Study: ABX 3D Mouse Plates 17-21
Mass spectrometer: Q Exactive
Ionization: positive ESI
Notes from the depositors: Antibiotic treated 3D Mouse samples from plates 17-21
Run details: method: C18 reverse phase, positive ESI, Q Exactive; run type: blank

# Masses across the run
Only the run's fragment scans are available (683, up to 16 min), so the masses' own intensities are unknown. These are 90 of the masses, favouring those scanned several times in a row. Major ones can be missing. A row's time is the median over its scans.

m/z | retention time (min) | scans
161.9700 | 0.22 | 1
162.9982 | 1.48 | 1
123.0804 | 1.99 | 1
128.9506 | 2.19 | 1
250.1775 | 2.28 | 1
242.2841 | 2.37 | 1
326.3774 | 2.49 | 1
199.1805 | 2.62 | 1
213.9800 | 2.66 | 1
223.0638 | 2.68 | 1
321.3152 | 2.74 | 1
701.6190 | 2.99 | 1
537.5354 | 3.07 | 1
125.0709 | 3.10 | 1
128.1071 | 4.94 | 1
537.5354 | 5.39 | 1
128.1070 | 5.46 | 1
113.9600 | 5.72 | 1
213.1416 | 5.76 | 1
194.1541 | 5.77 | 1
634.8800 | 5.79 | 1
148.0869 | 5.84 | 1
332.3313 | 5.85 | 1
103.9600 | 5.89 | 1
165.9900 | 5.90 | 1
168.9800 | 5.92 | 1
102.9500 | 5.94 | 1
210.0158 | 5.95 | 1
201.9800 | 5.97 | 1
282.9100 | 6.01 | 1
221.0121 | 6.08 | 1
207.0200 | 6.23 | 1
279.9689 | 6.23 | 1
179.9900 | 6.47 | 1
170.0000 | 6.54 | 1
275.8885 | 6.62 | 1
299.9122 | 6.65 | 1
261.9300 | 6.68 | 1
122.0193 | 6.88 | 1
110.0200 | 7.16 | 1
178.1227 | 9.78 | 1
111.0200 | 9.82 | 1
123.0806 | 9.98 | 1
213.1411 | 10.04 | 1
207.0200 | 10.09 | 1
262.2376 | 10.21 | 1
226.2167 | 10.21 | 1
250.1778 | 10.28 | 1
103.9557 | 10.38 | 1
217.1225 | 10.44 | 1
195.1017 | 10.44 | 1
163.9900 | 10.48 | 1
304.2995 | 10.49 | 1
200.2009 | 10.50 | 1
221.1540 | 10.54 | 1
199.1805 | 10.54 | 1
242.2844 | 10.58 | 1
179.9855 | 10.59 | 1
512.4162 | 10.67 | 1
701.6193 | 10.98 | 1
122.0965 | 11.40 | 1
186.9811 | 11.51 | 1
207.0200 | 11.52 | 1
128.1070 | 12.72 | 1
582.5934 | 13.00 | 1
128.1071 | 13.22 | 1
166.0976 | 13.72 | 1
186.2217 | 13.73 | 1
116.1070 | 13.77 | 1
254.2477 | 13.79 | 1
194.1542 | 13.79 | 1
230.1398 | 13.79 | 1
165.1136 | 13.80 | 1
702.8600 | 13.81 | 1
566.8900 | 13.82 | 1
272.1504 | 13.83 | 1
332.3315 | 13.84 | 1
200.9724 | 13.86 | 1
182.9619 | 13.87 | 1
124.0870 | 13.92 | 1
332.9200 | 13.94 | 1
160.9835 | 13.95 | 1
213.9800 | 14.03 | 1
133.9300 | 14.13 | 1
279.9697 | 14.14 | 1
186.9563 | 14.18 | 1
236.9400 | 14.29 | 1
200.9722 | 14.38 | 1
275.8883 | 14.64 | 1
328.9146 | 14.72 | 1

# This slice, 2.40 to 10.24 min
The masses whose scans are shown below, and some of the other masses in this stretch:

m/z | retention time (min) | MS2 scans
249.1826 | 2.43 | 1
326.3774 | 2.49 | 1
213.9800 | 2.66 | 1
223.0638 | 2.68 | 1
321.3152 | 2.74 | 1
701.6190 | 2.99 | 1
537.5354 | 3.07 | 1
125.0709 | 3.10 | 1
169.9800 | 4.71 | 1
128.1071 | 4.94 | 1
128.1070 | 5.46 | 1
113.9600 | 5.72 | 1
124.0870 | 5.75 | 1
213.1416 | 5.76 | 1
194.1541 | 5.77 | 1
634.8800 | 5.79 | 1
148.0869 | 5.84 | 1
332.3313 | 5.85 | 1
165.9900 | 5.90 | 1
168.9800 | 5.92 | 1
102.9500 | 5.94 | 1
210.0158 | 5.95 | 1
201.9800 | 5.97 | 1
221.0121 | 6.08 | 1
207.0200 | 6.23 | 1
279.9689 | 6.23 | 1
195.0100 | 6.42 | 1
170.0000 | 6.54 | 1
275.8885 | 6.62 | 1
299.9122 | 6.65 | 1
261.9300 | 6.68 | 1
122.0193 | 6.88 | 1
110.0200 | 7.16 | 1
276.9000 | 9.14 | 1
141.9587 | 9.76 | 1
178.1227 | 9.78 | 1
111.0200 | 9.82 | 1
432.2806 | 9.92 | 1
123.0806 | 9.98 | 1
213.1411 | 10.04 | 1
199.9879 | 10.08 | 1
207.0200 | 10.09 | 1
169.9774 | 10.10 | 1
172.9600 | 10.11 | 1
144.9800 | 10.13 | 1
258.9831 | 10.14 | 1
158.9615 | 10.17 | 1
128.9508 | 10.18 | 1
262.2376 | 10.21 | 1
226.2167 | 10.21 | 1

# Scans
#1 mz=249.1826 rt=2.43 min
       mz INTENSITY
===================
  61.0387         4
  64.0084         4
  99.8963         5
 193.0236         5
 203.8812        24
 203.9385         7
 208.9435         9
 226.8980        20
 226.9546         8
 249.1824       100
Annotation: Ion formula C14H26NaO2+; adduct and structure open. This ion alone may not settle the call.

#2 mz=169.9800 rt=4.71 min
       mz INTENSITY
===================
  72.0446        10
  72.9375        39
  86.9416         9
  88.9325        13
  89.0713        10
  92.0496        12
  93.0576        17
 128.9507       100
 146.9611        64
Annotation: Reads as inorganic or metal-containing ion.

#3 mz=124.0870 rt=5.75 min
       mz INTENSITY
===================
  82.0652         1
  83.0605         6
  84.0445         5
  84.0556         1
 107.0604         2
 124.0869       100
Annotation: Ion formula C6H10N3+; adduct and structure open. Class: Diazines.
Fragment ions: m/z 82.0652 C5H8N+ | m/z 83.0605 C4H7N2+ | m/z 84.0556 C3H6N3+ | m/z 107.0604 C6H7N2+ | m/z 124.0869 C6H10N3+ (precursor)

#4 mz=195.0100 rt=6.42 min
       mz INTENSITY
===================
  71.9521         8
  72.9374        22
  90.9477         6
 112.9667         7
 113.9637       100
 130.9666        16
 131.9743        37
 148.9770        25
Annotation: Reads as inorganic or metal-containing ion.

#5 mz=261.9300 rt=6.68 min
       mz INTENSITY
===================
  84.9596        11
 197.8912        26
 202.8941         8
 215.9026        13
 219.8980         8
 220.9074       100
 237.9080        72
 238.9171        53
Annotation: Reads as inorganic or metal-containing ion.

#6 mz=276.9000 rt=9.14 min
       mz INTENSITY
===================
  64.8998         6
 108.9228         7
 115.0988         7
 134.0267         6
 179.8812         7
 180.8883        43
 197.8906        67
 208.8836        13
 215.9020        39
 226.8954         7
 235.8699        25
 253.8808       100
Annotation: Reads as inorganic or metal-containing ion.

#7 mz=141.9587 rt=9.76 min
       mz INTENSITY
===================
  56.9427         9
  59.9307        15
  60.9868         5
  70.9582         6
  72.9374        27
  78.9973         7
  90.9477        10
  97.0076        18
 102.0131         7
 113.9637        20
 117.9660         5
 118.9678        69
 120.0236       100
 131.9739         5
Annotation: Reads as inorganic or metal-containing ion.

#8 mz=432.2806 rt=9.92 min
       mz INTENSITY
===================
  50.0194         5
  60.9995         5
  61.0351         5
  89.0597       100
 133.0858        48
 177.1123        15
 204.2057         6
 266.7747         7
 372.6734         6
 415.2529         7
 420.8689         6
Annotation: [M+NH4]+ of C18H38O10: Nonaethylene glycol, OCCOCCOCCOCCOCCOCCOCCOCCOCCO, or an isomer much like it.
Structure candidates for C18H38O10 [M+NH4]+, most likely first: 0.43 Nonaethylene glycol, OCCOCCOCCOCCOCCOCCOCCOCCOCCO | 0.57 something else
Fragment ions: m/z 89.0597 C4H9O2+ | m/z 133.0858 C6H13O3+ | m/z 177.1123 C8H17O4+ | m/z 415.2529 C18H39O10+

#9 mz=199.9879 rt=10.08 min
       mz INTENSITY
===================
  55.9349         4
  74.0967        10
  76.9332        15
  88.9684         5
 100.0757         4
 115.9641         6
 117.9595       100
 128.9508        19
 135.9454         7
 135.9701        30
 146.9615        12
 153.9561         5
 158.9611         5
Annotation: Reads as inorganic or metal-containing ion.

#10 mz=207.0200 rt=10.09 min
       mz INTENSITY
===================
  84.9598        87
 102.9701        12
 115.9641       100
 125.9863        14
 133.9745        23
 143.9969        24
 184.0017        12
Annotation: Reads as inorganic or metal-containing ion.

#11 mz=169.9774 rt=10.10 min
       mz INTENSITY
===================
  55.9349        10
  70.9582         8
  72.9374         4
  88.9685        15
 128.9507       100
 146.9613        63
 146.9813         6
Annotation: Reads as inorganic or metal-containing ion.

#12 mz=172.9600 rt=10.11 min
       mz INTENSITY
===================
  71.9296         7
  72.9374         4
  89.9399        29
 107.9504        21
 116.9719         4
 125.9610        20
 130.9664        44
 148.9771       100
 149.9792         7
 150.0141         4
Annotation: Reads as inorganic or metal-containing ion.

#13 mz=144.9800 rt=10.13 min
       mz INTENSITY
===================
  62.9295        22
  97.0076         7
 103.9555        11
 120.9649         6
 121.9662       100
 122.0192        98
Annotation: Reads as inorganic or metal-containing ion.

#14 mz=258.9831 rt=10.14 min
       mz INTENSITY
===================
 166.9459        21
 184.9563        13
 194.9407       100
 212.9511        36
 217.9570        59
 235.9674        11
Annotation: Reads as inorganic or metal-containing ion.

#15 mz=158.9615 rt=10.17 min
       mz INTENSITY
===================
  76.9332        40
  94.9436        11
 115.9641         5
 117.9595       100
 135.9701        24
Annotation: Reads as salt cluster ion.

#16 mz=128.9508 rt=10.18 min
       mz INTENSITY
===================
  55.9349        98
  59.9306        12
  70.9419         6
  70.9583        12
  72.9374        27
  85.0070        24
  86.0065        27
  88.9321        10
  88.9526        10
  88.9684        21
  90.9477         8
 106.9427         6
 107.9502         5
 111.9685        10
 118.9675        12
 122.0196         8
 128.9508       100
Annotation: Reads as inorganic or metal-containing ion.

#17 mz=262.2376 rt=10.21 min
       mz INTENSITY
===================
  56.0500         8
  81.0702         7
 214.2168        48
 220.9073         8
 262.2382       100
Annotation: Tentative composition C14H32NO3+.
Structure candidates for C14H28O3 [M+NH4]+, most likely first: 0.14 8-hydroxytetradecanoic acid, CCCCCCC(O)CCCCCCC(=O)O | 0.05 13-hydroxytetradecanoate, CC(O)CCCCCCCCCCCC(=O)O | 0.04 methyl 13-hydroxytridecanoate, COC(=O)CCCCCCCCCCCCO | 0.77 something else
Fragment ions: m/z 56.0500 C3H6N+ | m/z 81.0702 C6H9+ | m/z 214.2168 C13H28NO+ | m/z 262.2382 C14H32NO3+ (precursor)

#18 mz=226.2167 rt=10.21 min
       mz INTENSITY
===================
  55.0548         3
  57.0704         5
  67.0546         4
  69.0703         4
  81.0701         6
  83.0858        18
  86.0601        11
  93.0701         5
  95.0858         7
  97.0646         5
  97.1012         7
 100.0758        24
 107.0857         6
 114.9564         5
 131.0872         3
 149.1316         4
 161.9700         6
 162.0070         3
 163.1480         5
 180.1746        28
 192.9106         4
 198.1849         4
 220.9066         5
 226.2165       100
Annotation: Ion formula C14H28NO+; adduct and structure open.
Fragment ions: m/z 55.0548 C4H7+ | m/z 57.0704 C4H9+ | m/z 67.0546 C5H7+ | m/z 69.0703 C5H9+ | m/z 81.0701 C6H9+ | m/z 83.0858 C6H11+ | m/z 86.0601 C4H8NO+ | m/z 93.0701 C7H9+ | m/z 95.0858 C7H11+ | m/z 97.0646 C6H9O+ | m/z 97.1012 C7H13+ | m/z 100.0758 C5H10NO+ | m/z 107.0857 C8H11+ | m/z 149.1316 C11H17+ | m/z 163.1480 C12H19+ | m/z 180.1746 C12H22N+ | m/z 198.1849 C12H24NO+ | m/z 226.2165 C14H28NO+ (precursor)

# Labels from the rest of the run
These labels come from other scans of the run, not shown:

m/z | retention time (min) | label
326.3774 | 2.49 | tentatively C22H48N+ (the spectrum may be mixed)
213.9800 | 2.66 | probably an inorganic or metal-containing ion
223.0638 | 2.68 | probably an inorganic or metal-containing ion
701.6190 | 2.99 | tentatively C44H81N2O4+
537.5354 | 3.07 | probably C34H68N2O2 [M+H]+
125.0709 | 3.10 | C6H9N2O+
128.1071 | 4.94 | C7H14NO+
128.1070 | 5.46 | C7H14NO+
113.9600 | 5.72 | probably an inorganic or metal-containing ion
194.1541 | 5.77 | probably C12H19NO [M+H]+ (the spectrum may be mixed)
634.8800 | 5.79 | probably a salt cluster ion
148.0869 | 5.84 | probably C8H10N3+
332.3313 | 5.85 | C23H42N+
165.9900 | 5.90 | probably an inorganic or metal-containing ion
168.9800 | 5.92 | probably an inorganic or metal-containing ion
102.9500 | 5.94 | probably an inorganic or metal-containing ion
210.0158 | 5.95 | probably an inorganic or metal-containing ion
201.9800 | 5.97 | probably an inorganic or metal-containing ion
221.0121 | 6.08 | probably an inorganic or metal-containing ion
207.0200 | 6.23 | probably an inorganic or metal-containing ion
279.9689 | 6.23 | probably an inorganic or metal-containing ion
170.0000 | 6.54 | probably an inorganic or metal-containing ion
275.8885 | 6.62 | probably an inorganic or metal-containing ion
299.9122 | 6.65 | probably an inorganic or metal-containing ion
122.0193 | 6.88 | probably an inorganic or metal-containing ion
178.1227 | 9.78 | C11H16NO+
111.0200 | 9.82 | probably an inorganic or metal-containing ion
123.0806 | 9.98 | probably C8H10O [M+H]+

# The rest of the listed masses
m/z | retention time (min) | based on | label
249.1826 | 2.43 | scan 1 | probably C14H26NaO2+
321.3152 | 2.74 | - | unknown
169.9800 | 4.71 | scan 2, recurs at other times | probably an inorganic or metal-containing ion (perhaps background, or a peak's tail)
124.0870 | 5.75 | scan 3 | C6H10N3+
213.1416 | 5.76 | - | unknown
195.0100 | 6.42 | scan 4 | probably an inorganic or metal-containing ion
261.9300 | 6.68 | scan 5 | probably an inorganic or metal-containing ion
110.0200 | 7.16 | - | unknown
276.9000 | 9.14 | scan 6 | probably an inorganic or metal-containing ion
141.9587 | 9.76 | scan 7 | probably an inorganic or metal-containing ion
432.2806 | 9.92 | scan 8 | Nonaethylene glycol or an isomer, C18H38O10 [M+NH4]+, usually a lab contaminant
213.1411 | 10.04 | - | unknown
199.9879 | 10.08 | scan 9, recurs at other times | probably an inorganic or metal-containing ion (perhaps background, or a peak's tail)
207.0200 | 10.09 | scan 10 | probably an inorganic or metal-containing ion
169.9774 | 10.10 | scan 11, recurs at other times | probably an inorganic or metal-containing ion (perhaps background, or a peak's tail)
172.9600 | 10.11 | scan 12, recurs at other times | probably an inorganic or metal-containing ion (perhaps background, or a peak's tail)
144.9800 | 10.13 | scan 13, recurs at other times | probably an inorganic or metal-containing ion (perhaps background, or a peak's tail)
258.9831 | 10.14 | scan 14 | probably an inorganic or metal-containing ion
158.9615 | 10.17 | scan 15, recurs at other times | probably a salt cluster ion (perhaps background, or a peak's tail)
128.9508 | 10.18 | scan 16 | probably an inorganic or metal-containing ion
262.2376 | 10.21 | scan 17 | tentatively C14H32NO3+
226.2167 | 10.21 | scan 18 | C14H28NO+